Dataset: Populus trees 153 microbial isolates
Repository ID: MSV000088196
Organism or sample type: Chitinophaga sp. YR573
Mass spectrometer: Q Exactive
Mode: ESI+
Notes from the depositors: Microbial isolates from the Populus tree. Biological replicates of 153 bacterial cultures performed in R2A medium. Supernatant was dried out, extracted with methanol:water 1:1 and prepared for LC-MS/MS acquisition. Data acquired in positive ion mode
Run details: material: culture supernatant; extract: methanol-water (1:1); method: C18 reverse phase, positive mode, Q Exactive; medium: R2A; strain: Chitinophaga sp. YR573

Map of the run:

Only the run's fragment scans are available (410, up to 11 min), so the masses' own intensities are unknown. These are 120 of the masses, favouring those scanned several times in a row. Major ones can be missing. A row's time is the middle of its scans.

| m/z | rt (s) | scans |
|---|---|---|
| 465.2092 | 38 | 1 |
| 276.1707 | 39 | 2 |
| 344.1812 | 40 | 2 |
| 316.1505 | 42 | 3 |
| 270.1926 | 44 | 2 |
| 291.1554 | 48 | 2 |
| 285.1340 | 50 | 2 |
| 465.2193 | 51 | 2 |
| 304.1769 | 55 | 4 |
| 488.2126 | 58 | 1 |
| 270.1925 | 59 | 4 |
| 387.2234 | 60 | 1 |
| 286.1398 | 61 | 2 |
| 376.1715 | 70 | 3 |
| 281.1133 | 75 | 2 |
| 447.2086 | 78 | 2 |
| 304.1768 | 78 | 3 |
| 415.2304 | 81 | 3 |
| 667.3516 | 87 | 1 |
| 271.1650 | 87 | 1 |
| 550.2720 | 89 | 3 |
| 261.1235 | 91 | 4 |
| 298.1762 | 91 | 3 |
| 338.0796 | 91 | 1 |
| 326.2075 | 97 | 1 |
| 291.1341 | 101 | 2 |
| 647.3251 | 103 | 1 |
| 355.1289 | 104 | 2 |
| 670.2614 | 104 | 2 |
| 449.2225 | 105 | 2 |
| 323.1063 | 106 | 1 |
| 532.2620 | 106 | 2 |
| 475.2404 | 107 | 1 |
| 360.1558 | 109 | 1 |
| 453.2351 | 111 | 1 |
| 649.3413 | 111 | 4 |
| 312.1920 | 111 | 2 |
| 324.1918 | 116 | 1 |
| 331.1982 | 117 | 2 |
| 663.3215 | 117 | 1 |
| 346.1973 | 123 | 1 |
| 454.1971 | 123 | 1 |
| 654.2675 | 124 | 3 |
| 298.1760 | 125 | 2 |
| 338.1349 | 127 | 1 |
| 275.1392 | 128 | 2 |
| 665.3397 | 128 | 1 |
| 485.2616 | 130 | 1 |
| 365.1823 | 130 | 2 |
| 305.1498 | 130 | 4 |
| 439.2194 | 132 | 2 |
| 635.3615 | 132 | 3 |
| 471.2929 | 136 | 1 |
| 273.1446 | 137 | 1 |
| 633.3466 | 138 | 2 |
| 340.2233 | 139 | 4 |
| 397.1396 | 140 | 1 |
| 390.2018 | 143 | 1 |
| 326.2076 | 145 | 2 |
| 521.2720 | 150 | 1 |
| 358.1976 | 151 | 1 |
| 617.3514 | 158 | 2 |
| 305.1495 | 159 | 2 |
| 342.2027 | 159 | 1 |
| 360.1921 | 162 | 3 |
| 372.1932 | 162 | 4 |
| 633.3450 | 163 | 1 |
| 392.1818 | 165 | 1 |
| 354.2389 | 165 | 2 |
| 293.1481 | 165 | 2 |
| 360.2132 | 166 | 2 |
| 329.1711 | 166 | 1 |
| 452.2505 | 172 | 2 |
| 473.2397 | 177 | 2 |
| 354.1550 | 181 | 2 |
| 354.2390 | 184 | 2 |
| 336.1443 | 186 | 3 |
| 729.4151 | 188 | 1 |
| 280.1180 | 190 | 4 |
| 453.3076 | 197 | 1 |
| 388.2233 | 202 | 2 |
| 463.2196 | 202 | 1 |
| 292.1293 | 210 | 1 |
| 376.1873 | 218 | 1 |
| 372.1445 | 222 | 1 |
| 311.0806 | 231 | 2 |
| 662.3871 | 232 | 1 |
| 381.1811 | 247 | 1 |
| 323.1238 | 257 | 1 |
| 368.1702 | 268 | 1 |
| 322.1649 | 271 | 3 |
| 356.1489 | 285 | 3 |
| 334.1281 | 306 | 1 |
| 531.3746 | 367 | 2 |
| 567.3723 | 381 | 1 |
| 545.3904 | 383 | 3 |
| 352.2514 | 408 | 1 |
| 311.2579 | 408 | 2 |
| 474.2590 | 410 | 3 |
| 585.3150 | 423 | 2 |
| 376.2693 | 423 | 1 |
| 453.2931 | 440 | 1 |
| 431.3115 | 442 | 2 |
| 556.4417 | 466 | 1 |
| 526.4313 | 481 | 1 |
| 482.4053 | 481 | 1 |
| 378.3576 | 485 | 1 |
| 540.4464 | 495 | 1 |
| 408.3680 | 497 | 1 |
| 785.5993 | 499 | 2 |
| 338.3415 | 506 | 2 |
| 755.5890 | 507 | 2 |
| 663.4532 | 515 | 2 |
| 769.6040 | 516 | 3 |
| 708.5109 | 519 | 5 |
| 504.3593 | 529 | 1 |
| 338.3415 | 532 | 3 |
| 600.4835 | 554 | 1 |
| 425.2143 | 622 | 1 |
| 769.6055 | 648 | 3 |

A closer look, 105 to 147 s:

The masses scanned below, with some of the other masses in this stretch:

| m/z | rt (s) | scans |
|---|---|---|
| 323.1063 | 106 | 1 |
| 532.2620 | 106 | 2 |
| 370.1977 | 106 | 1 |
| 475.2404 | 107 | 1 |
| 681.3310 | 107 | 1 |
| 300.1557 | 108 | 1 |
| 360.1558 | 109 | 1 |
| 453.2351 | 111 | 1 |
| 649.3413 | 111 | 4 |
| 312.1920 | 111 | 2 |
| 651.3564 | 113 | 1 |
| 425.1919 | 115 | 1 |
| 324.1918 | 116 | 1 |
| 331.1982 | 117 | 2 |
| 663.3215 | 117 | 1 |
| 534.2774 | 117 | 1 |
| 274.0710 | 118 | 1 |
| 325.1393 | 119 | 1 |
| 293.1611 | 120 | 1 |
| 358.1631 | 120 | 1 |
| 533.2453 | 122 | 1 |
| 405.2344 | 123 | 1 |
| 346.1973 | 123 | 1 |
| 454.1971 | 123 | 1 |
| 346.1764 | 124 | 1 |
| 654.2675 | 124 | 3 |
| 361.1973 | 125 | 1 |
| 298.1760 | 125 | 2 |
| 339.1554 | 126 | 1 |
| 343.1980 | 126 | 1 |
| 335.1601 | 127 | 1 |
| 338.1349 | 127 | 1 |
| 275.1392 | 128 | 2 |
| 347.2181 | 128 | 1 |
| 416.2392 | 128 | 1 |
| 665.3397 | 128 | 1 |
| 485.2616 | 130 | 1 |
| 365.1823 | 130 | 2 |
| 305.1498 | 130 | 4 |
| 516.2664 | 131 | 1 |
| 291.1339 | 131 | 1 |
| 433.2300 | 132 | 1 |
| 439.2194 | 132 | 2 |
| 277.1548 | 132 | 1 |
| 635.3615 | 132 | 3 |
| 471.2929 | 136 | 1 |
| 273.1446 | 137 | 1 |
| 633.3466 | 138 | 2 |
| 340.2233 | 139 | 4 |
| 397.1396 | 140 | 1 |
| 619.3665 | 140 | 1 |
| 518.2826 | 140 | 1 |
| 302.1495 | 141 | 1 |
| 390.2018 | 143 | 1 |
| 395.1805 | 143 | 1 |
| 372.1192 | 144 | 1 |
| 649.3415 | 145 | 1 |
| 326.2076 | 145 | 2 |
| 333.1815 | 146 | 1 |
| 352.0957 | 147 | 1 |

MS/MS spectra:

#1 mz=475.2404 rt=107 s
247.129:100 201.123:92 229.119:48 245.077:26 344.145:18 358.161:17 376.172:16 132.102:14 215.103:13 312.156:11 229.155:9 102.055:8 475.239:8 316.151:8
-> Likely formula C20H34N4O9 ([M+H]+, ion C20H35N4O9+). A better scan would help confirm this.
Peak assignments: m/z 102.055 C4H8NO2+; m/z 132.102 C6H14NO2+; m/z 201.123 C9H17N2O3+; m/z 215.103 C9H15N2O4+; m/z 229.119 C10H17N2O4+; m/z 229.155 C11H21N2O3+; m/z 245.077 C9H13N2O6+; m/z 247.129 C10H19N2O5+; m/z 312.156 C14H22N3O5+ loss of C6H13NO4; m/z 316.151 C13H22N3O6+ loss of C7H13NO3; m/z 344.145 C14H22N3O7+ loss of C6H13NO2; m/z 358.161 C15H24N3O7+ loss of C5H11NO2; m/z 376.172 C15H26N3O8+ loss of C5H9NO; m/z 475.239 C20H35N4O9+ precursor

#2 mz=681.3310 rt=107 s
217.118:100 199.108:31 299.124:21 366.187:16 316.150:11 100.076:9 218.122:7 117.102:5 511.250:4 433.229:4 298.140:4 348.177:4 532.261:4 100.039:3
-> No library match. Formula: undetermined. Small ions: 117.102 C5H13N2O+, 100.076 C5H10NO+.

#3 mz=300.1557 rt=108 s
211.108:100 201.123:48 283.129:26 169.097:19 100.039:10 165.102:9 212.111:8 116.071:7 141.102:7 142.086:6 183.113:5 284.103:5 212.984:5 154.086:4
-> Likely formula C13H21N3O5 ([M+H]+, ion C13H22N3O5+).
Peak assignments: m/z 100.039 C4H6NO2+; m/z 116.071 C5H10NO2+ loss of C8H12N2O3; m/z 141.102 C7H13N2O+ loss of C6H9NO4; m/z 142.086 C7H12NO2+ loss of C6H10N2O3; m/z 154.086 C8H12NO2+ loss of C5H10N2O3; m/z 165.102 C9H13N2O+ loss of C4H9NO4; m/z 169.097 C8H13N2O2+ loss of C5H9NO3; m/z 183.113 C9H15N2O2+ loss of C4H7NO3; m/z 201.123 C9H17N2O3+ loss of C4H5NO2; m/z 211.108 C10H15N2O3+ loss of C3H7NO2; m/z 283.129 C13H19N2O5+ loss of NH3

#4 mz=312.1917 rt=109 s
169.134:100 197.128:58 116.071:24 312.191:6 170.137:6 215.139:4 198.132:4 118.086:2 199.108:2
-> [M+H]+ of C15H25N3O4; a weak lead is Pro-Val-Pro, CC(C)C(NC(=O)C1CCCN1)C(=O)N1CCCC1C(=O)O or something close to it. Likely class: Carboxylic acids and derivatives.
Peak assignments: m/z 116.071 C5H10NO2+ loss of C10H16N2O2; m/z 169.134 C9H17N2O+ loss of C6H9NO3; m/z 197.128 C10H17N2O2+ loss of C5H9NO2; m/z 312.191 C15H26N3O4+ precursor
Possible structures for C15H25N3O4 [M+H]+ (probability): Pro-Val-Pro, CC(C)C(NC(=O)C1CCCN1)C(=O)N1CCCC1C(=O)O 0.30; Val-pro-pro, CC(C)C(N)C(=O)N1CCCC1C(=O)N1CCCC1C(=O)O 0.11; other 0.59

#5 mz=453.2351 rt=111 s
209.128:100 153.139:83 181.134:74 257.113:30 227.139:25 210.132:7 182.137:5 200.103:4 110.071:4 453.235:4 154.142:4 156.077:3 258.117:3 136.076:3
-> Likely formula C21H32N4O7 ([M+H]+, ion C21H33N4O7+).
Peak assignments: m/z 110.071 C5H8N3+; m/z 153.139 C9H17N2+; m/z 181.134 C10H17N2O+; m/z 200.103 C8H14N3O3+; m/z 209.128 C11H17N2O2+; m/z 227.139 C11H19N2O3+; m/z 257.113 C11H17N2O5+ loss of C10H16N2O2; m/z 453.235 C21H33N4O7+ precursor

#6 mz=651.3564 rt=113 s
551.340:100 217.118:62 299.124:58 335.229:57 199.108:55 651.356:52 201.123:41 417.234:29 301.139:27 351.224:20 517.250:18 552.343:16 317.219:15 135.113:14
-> Likely formula C27H50N6O12 ([M+H]+, ion C27H51N6O12+).
Peak assignments: m/z 135.113 C5H15N2O2+; m/z 199.108 C9H15N2O3+; m/z 201.123 C9H17N2O3+; m/z 217.118 C9H17N2O4+; m/z 299.124 C13H19N2O6+; m/z 301.139 C13H21N2O6+; m/z 317.219 C14H29N4O4+; m/z 335.229 C14H31N4O5+; m/z 351.224 C14H31N4O6+; m/z 517.250 C22H37N4O10+ loss of C5H14N2O2; m/z 551.340 C23H47N6O9+ loss of C4H4O3; m/z 651.356 C27H51N6O12+ precursor

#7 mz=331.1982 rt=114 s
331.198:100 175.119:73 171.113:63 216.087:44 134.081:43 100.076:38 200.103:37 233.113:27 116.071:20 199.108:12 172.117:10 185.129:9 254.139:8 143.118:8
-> Likely formula C14H26N4O5 ([M+H]+, ion C14H27N4O5+).
Peak assignments: m/z 100.076 C5H10NO+; m/z 116.071 C5H10NO2+; m/z 134.081 C5H12NO3+ loss of C9H15N3O2; m/z 143.118 C7H15N2O+ loss of C7H12N2O4; m/z 171.113 C8H15N2O2+ loss of C6H12N2O3; m/z 175.119 C6H15N4O2+ loss of C8H12O3; m/z 185.129 C9H17N2O2+ loss of C5H10N2O3; m/z 199.108 C9H15N2O3+ loss of C5H12N2O2; m/z 200.103 C8H14N3O3+ loss of C6H13NO2; m/z 216.087 C9H14NO5+ loss of C5H13N3; m/z 233.113 C9H17N2O5+ loss of C5H10N2; m/z 254.139 C13H20NO4+ loss of CH7N3O; m/z 331.198 C14H27N4O5+ precursor

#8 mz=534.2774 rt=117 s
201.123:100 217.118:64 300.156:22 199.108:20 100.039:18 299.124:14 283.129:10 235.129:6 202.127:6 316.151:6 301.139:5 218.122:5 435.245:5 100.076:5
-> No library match. Formula: undetermined. Small ions: 100.039 C4H6NO2+.

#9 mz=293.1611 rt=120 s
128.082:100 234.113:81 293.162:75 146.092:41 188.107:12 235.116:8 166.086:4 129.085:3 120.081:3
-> Level 4: C14H20N4O3 | [M+H]+.
Peak assignments: m/z 128.082 C5H10N3O+ loss of C9H11NO2; m/z 146.092 C5H12N3O2+ loss of C9H9NO; m/z 188.107 C12H14NO+ loss of C2H7N3O2; m/z 234.113 C13H16NO3+ loss of CH5N3; m/z 293.162 C14H21N4O3+ precursor

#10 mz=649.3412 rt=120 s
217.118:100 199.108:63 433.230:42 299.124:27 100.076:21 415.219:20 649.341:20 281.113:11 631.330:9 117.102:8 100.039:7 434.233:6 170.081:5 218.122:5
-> Likely formula C27H48N6O12 ([M+H]+, ion C27H49N6O12+).
Peak assignments: m/z 100.039 C4H6NO2+; m/z 100.076 C5H10NO+; m/z 117.102 C5H13N2O+; m/z 170.081 C8H12NO3+; m/z 199.108 C9H15N2O3+; m/z 217.118 C9H17N2O4+; m/z 281.113 C13H17N2O5+; m/z 299.124 C13H19N2O6+; m/z 631.330 C27H47N6O11+ loss of H2O; m/z 649.341 C27H49N6O12+ precursor

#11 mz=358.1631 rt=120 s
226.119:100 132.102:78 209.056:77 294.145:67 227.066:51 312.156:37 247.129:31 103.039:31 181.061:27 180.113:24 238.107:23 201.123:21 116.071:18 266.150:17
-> Likely formula C15H23N3O7 ([M+H]+, ion C15H24N3O7+).
Peak assignments: m/z 103.039 C4H7O3+; m/z 116.071 C5H10NO2+; m/z 132.102 C6H14NO2+; m/z 180.113 C9H14N3O+ loss of C6H10O6; m/z 181.061 C8H9N2O3+ loss of C7H15NO4; m/z 201.123 C9H17N2O3+ loss of C6H7NO4; m/z 209.056 C9H9N2O4+ loss of C6H15NO3; m/z 226.119 C10H16N3O3+ loss of C5H8O4; m/z 227.066 C9H11N2O5+ loss of C6H13NO2; m/z 238.107 C12H16NO4+ loss of C3H8N2O3; m/z 247.129 C10H19N2O5+ loss of C5H5NO2; m/z 266.150 C13H20N3O3+ loss of C2H4O4; m/z 294.145 C14H20N3O4+ loss of CH2O2 + H2O; m/z 312.156 C14H22N3O5+ loss of CH2O2

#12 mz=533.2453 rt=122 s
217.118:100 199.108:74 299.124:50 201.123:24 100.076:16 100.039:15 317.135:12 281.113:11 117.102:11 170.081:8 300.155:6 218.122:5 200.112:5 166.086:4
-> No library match. Tentative formulas, best first: C22H37N4O11+ 0.31. Small ions: 170.081 C8H12NO3+, 117.102 C5H13N2O+, 100.076 C5H10NO+, 100.039 C4H6NO2+.

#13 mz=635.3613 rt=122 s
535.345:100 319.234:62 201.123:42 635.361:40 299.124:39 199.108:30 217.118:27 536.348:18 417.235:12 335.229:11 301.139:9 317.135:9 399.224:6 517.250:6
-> Likely formula C27H50N6O11 ([M+H]+, ion C27H51N6O11+).
Peak assignments: m/z 199.108 C9H15N2O3+; m/z 201.123 C9H17N2O3+; m/z 217.118 C9H17N2O4+; m/z 299.124 C13H19N2O6+; m/z 301.139 C13H21N2O6+; m/z 317.135 C13H21N2O7+; m/z 319.234 C14H31N4O4+; m/z 335.229 C14H31N4O5+; m/z 517.250 C22H37N4O10+ loss of C5H14N2O; m/z 535.345 C23H47N6O8+ loss of C4H4O3; m/z 635.361 C27H51N6O11+ precursor

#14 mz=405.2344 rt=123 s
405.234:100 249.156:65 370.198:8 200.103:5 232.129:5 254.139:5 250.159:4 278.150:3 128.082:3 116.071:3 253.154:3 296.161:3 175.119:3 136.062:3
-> Likely formula C17H32N4O7 ([M+H]+, ion C17H33N4O7+).
Peak assignments: m/z 116.071 C5H10NO2+; m/z 128.082 C5H10N3O+; m/z 175.119 C6H15N4O2+; m/z 200.103 C8H14N3O3+; m/z 232.129 C9H18N3O4+ loss of C8H15NO3; m/z 249.156 C9H21N4O4+ loss of C8H12O3; m/z 253.154 C13H21N2O3+ loss of C4H12N2O4; m/z 254.139 C13H20NO4+ loss of C4H13N3O3; m/z 278.150 C14H20N3O3+; m/z 296.161 C14H22N3O4+; m/z 370.198 C17H28N3O6+ loss of H2O + NH3; m/z 405.234 C17H33N4O7+ precursor

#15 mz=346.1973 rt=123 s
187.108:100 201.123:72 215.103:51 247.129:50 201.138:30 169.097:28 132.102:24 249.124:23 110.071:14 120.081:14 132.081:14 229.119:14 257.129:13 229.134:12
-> [M+H]+ of C15H27N3O6; a weak lead is Ile-Asp-Val, CCC(C)C(N)C(=O)NC(CC(=O)O)C(=O)NC(C(=O)O)C(C)C or something close to it.
Peak assignments: m/z 110.071 C5H8N3+; m/z 120.081 C8H10N+; m/z 132.081 C9H10N+; m/z 132.102 C6H14NO2+; m/z 169.097 C8H13N2O2+ loss of C7H15NO4; m/z 187.108 C8H15N2O3+ loss of C7H13NO3; m/z 201.123 C9H17N2O3+ loss of C6H11NO3; m/z 201.138 C13H17N2+; m/z 215.103 C9H15N2O4+ loss of C6H13NO2; m/z 229.119 C10H17N2O4+ loss of C5H11NO2; m/z 229.134 C14H17N2O+; m/z 247.129 C10H19N2O5+ loss of C5H9NO; m/z 249.124 C13H17N2O3+; m/z 257.129 C15H17N2O2+

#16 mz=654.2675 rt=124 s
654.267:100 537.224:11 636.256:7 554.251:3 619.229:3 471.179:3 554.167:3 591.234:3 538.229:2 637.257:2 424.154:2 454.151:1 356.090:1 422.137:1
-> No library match. Formula: undetermined. Losses from the precursor: H2O to 636.256, H2O + NH3 to 619.229.

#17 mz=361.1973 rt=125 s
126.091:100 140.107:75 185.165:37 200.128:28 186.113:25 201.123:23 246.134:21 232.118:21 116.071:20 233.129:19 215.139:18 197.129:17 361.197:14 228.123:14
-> Likely formula C16H28N2O7 ([M+H]+, ion C16H29N2O7+).
Peak assignments: m/z 116.071 C5H10NO2+; m/z 126.091 C7H12NO+; m/z 140.107 C8H14NO+; m/z 185.165 C10H21N2O+ loss of C6H8O6; m/z 186.113 C9H16NO3+ loss of C7H13NO4; m/z 197.129 C10H17N2O2+ loss of C6H12O5; m/z 200.128 C10H18NO3+ loss of C6H11NO4; m/z 201.123 C9H17N2O3+ loss of C7H12O4; m/z 215.139 C10H19N2O3+ loss of C6H10O4; m/z 228.123 C11H18NO4+ loss of C5H11NO3; m/z 232.118 C10H18NO5+ loss of C6H11NO2; m/z 233.129 C13H17N2O2+; m/z 246.134 C11H20NO5+ loss of C5H9NO2; m/z 361.197 C16H29N2O7+ precursor

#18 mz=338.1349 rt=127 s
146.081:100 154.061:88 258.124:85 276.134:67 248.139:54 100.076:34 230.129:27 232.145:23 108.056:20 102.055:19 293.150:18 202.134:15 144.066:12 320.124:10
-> Ion formula probably C15H20N3O6+.
Peak assignments: m/z 100.076 C5H10NO+; m/z 102.055 C4H8NO2+; m/z 108.056 C5H6N3+; m/z 144.066 C6H10NO3+ loss of C9H10N2O3; m/z 146.081 C6H12NO3+ loss of C9H8N2O3; m/z 154.061 C6H8N3O2+ loss of C9H12O4; m/z 202.134 C12H16N3+ loss of C3H4O6; m/z 230.129 C13H16N3O+ loss of C2H4O5; m/z 232.145 C13H18N3O+ loss of C2H2O5; m/z 248.139 C13H18N3O2+ loss of C2H2O4; m/z 258.124 C14H16N3O2+ loss of CH4O4; m/z 276.134 C14H18N3O3+ loss of CH2O3; m/z 320.124 C15H18N3O5+ loss of H2O

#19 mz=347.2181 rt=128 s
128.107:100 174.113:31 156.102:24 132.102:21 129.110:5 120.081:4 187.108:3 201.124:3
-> The ion is C16H31N2O6+.
Peak assignments: m/z 120.081 C8H10N+; m/z 128.107 C7H14NO+; m/z 132.102 C6H14NO2+; m/z 156.102 C8H14NO2+ loss of C8H17NO4; m/z 174.113 C8H16NO3+ loss of C8H15NO3

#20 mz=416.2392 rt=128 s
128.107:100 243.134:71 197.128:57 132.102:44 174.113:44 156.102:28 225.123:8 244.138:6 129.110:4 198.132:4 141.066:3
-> Likely formula C19H33N3O7 ([M+H]+, ion C19H34N3O7+).
Peak assignments: m/z 128.107 C7H14NO+; m/z 132.102 C6H14NO2+; m/z 156.102 C8H14NO2+; m/z 174.113 C8H16NO3+; m/z 197.128 C10H17N2O2+; m/z 225.123 C11H17N2O3+ loss of C8H17NO4; m/z 243.134 C11H19N2O4+ loss of C8H15NO3

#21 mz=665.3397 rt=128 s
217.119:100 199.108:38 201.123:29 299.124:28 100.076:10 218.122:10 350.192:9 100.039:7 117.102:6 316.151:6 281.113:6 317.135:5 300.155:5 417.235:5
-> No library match. Tentative formulas, best first: C32H49N4O11+ 0.09. Small ions: 117.102 C5H13N2O+, 100.076 C5H10NO+, 100.039 C4H6NO2+.

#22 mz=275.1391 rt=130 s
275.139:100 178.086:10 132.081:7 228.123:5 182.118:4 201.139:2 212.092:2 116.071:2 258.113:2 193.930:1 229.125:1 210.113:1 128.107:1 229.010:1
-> Likely formula C15H18N2O3 ([M+H]+, ion C15H19N2O3+). A better scan would help confirm this.
Peak assignments: m/z 116.071 C5H10NO2+ loss of C10H9NO; m/z 128.107 C7H14NO+ loss of C8H5NO2; m/z 132.081 C9H10N+ loss of C6H9NO3; m/z 178.086 C10H12NO2+ loss of C5H7NO; m/z 182.118 C10H16NO2+ loss of C5H3NO; m/z 201.139 C13H17N2+ loss of C2H2O3; m/z 210.113 C11H16NO3+ loss of C4H3N; m/z 258.113 C15H16NO3+ loss of NH3; m/z 275.139 C15H19N2O3+ precursor

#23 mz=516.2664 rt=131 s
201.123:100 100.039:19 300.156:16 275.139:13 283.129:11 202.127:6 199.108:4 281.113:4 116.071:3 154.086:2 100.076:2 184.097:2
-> Ion formula probably C22H38N5O9+. This ion alone may not settle the call.
Peak assignments: m/z 100.039 C4H6NO2+; m/z 201.123 C9H17N2O3+; m/z 275.139 C15H19N2O3+; m/z 283.129 C13H19N2O5+; m/z 300.156 C13H22N3O5+

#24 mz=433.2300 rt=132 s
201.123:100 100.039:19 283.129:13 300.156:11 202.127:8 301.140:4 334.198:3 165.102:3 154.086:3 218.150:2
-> Likely formula C18H32N4O8 ([M+H]+, ion C18H33N4O8+).
Peak assignments: m/z 100.039 C4H6NO2+; m/z 201.123 C9H17N2O3+; m/z 283.129 C13H19N2O5+ loss of C5H14N2O3; m/z 300.156 C13H22N3O5+ loss of C5H11NO3

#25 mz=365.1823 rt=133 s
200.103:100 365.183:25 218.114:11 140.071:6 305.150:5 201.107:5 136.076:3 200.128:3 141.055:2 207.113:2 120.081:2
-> Likely formula C17H24N4O5 ([M+H]+, ion C17H25N4O5+).
Peak assignments: m/z 140.071 C7H10NO2+; m/z 200.103 C8H14N3O3+ loss of C9H11NO2; m/z 218.114 C8H16N3O4+ loss of C9H9NO; m/z 305.150 C16H21N2O4+ loss of CH4N2O; m/z 365.183 C17H25N4O5+ precursor

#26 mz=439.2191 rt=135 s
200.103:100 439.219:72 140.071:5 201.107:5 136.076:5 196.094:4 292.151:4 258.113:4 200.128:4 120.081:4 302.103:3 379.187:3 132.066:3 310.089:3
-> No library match. Tentative formulas, best first: C20H31N4O7+ 0.89. The first would be C20H30N4O7 as [M+H]+. Assuming C20H31N4O7+: peaks explained: 292.151 C11H22N3O6+, 258.113 C15H16NO3+, 200.103 C8H14N3O3+, 140.071 C7H10NO2+, 136.076 C8H10NO+.

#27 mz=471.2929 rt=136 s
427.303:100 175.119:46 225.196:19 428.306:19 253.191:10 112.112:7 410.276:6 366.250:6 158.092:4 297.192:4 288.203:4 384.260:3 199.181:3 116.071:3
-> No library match. Formula: undetermined. Losses from the precursor: CO2 to 427.303. Small ions: 112.112 C7H14N+.

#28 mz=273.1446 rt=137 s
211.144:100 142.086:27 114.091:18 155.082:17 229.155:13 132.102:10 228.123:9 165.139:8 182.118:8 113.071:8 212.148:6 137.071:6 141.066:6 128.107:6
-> Likely formula C12H20N2O5 ([M+H]+, ion C12H21N2O5+). Likely class: Carboxylic acids and derivatives.
Peak assignments: m/z 113.071 C5H9N2O+ loss of C7H12O4; m/z 114.091 C6H12NO+ loss of C6H9NO4; m/z 128.107 C7H14NO+ loss of C5H7NO4; m/z 132.102 C6H14NO2+ loss of C6H7NO3; m/z 137.071 C7H9N2O+ loss of C5H12O4; m/z 141.066 C6H9N2O2+ loss of C6H12O3; m/z 142.086 C7H12NO2+ loss of C5H9NO3; m/z 155.082 C7H11N2O2+ loss of C5H10O3; m/z 165.139 C10H17N2+ loss of C2H4O5; m/z 182.118 C10H16NO2+ loss of C2H5NO3; m/z 211.144 C11H19N2O2+ loss of CH2O3; m/z 228.123 C11H18NO4+ loss of CH3NO; m/z 229.155 C11H21N2O3+ loss of CO2

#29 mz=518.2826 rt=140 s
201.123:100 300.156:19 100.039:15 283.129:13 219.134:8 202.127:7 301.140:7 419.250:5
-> Ion formula probably C22H40N5O9+. This ion alone may not settle the call.
Peak assignments: m/z 100.039 C4H6NO2+; m/z 201.123 C9H17N2O3+; m/z 219.134 C9H19N2O4+; m/z 283.129 C13H19N2O5+; m/z 300.156 C13H22N3O5+; m/z 301.140 C13H21N2O6+; m/z 419.250 C18H35N4O7+ loss of C4H5NO2

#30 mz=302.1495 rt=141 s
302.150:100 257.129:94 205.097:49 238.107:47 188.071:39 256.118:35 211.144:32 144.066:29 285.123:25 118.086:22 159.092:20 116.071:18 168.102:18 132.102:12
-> [M+H]+ of C16H19N3O3; a weak lead is prolyltryptophan, O=C(O)C(Cc1c[nH]c2ccccc12)NC(=O)C1CCCN1 or something close to it. Likely class: Carboxylic acids and derivatives.
Peak assignments: m/z 116.071 C5H10NO2+ loss of C11H10N2O; m/z 118.086 C5H12NO2+ loss of C11H8N2O; m/z 132.102 C6H14NO2+ loss of C10H6N2O; m/z 144.066 C6H10NO3+ loss of C10H10N2; m/z 159.092 C10H11N2+ loss of C6H9NO3; m/z 168.102 C9H14NO2+ loss of C7H6N2O; m/z 188.071 C11H10NO2+ loss of C5H10N2O; m/z 205.097 C11H13N2O2+ loss of C5H7NO; m/z 257.129 C15H17N2O2+ loss of CH3NO; m/z 285.123 C16H17N2O3+ loss of NH3; m/z 302.150 C16H20N3O3+ precursor
Possible structures for C16H19N3O3 [M+H]+ (probability): prolyltryptophan, O=C(O)C(Cc1c[nH]c2ccccc12)NC(=O)C1CCCN1 0.35; other 0.65

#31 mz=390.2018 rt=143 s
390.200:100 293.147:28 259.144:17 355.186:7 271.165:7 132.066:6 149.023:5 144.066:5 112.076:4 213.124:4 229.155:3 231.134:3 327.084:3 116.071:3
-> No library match. Formula: undetermined. Small ions: 144.066 C6H10NO3+, 132.066 C5H10NO3+, 116.071 C5H10NO2+, 112.076 C6H10NO+.

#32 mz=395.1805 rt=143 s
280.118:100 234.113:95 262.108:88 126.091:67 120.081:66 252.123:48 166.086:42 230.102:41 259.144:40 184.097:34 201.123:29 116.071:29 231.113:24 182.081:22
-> Likely formula C19H26N2O7 ([M+H]+, ion C19H27N2O7+).
Peak assignments: m/z 116.071 C5H10NO2+; m/z 120.081 C8H10N+; m/z 126.091 C7H12NO+; m/z 166.086 C9H12NO2+; m/z 182.081 C9H12NO3+; m/z 184.097 C9H14NO3+; m/z 201.123 C9H17N2O3+ loss of C10H10O4; m/z 230.102 C10H16NO5+ loss of C9H11NO2; m/z 231.113 C13H15N2O2+ loss of C6H12O5; m/z 234.113 C13H16NO3+ loss of C6H11NO4; m/z 252.123 C13H18NO4+ loss of C6H9NO3; m/z 259.144 C15H19N2O2+ loss of C4H8O5; m/z 262.108 C14H16NO4+ loss of C5H11NO3; m/z 280.118 C14H18NO5+ loss of C5H9NO2

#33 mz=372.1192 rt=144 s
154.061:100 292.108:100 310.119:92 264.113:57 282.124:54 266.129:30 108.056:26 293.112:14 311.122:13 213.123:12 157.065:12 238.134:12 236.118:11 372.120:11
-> Likely formula C18H17N3O6 ([M+H]+, ion C18H18N3O6+).
Peak assignments: m/z 108.056 C5H6N3+; m/z 154.061 C6H8N3O2+; m/z 157.065 C11H9O+; m/z 236.118 C15H14N3+ loss of C3H4O6; m/z 238.134 C15H16N3+ loss of C3H2O6; m/z 264.113 C16H14N3O+ loss of C2H4O5; m/z 266.129 C16H16N3O+ loss of C2H2O5; m/z 282.124 C16H16N3O2+ loss of C2H2O4; m/z 292.108 C17H14N3O2+ loss of CH4O4; m/z 310.119 C17H16N3O3+ loss of CH2O3; m/z 372.120 C18H18N3O6+ precursor

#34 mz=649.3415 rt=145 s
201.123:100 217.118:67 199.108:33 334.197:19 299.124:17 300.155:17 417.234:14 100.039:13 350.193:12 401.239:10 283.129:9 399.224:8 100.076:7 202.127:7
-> Ion formula probably C27H49N6O12+.
Peak assignments: m/z 100.039 C4H6NO2+; m/z 100.076 C5H10NO+; m/z 199.108 C9H15N2O3+; m/z 201.123 C9H17N2O3+; m/z 217.118 C9H17N2O4+; m/z 283.129 C13H19N2O5+; m/z 299.124 C13H19N2O6+; m/z 300.155 C13H22N3O5+; m/z 334.197 C14H28N3O6+; m/z 350.193 C14H28N3O7+
Possible structures for C27H48N6O12 [M+H]+ (probability): CC(=O)NCCCN(O)C(=O)CCC(=O)NCCCCCN(O)C(=O)CCC(=O)NCCC(O)CCN(O)C(=O)CCC(=O)O (in silico) 0.11; other 0.89

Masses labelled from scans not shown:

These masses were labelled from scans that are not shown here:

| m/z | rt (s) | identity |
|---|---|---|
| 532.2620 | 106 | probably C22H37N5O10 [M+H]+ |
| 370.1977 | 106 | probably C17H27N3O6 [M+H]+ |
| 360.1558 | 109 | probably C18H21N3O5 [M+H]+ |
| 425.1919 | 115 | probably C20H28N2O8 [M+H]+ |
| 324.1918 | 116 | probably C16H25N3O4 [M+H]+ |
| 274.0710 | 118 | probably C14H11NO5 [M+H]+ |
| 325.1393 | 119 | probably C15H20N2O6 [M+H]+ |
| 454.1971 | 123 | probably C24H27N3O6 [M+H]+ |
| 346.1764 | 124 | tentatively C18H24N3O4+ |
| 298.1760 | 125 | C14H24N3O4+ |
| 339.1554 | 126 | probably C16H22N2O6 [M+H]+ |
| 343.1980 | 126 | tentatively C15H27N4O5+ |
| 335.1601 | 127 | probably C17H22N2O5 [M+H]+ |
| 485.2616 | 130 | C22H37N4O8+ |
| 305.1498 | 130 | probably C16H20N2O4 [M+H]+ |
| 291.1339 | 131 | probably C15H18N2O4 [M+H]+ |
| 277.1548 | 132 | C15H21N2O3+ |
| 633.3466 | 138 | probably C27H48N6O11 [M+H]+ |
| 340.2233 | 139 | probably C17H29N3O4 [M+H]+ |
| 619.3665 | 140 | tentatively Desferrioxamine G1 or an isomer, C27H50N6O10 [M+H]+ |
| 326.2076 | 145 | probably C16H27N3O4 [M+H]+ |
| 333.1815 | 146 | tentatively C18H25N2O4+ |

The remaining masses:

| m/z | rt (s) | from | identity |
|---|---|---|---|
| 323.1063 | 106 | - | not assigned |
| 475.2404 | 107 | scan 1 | probably C20H34N4O9 [M+H]+ |
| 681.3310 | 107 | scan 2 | not assigned |
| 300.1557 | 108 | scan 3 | probably C13H21N3O5 [M+H]+ |
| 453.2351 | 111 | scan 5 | probably C21H32N4O7 [M+H]+ |
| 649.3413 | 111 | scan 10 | probably C27H48N6O12 [M+H]+ |
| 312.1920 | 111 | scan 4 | tentatively Pro-Val-Pro or an isomer, C15H25N3O4 [M+H]+ |
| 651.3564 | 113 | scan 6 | probably C27H50N6O12 [M+H]+ |
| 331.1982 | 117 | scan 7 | probably C14H26N4O5 [M+H]+ |
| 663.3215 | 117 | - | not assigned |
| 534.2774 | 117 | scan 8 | not assigned |
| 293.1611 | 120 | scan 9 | probably C14H20N4O3 [M+H]+ |
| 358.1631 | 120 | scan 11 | probably C15H23N3O7 [M+H]+ |
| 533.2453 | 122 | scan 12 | not assigned |
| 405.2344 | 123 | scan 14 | probably C17H32N4O7 [M+H]+ |
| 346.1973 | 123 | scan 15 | tentatively Ile-Asp-Val or an isomer, C15H27N3O6 [M+H]+ |
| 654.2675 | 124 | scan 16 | not assigned |
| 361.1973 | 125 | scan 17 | probably C16H28N2O7 [M+H]+ |
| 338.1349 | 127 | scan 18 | tentatively C15H20N3O6+ |
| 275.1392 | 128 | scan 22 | probably C15H18N2O3 [M+H]+ |
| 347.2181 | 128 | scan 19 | C16H31N2O6+ |
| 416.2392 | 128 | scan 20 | probably C19H33N3O7 [M+H]+ |
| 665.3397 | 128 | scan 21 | not assigned |
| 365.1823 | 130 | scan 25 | probably C17H24N4O5 [M+H]+ |
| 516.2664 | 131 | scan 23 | tentatively C22H38N5O9+ |
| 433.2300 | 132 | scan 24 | probably C18H32N4O8 [M+H]+ |
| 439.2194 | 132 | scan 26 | not assigned |
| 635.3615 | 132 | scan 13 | probably C27H50N6O11 [M+H]+ |
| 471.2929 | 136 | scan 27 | not assigned |
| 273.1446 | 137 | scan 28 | probably C12H20N2O5 [M+H]+ |
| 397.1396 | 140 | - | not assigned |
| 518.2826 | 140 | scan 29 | tentatively C22H40N5O9+ |
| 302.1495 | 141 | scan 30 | tentatively prolyltryptophan or an isomer, C16H19N3O3 [M+H]+ |
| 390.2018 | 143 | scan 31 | not assigned |
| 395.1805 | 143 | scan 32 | probably C19H26N2O7 [M+H]+ |
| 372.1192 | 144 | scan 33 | probably C18H17N3O6 [M+H]+ |
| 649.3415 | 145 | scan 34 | tentatively C27H49N6O12+ |
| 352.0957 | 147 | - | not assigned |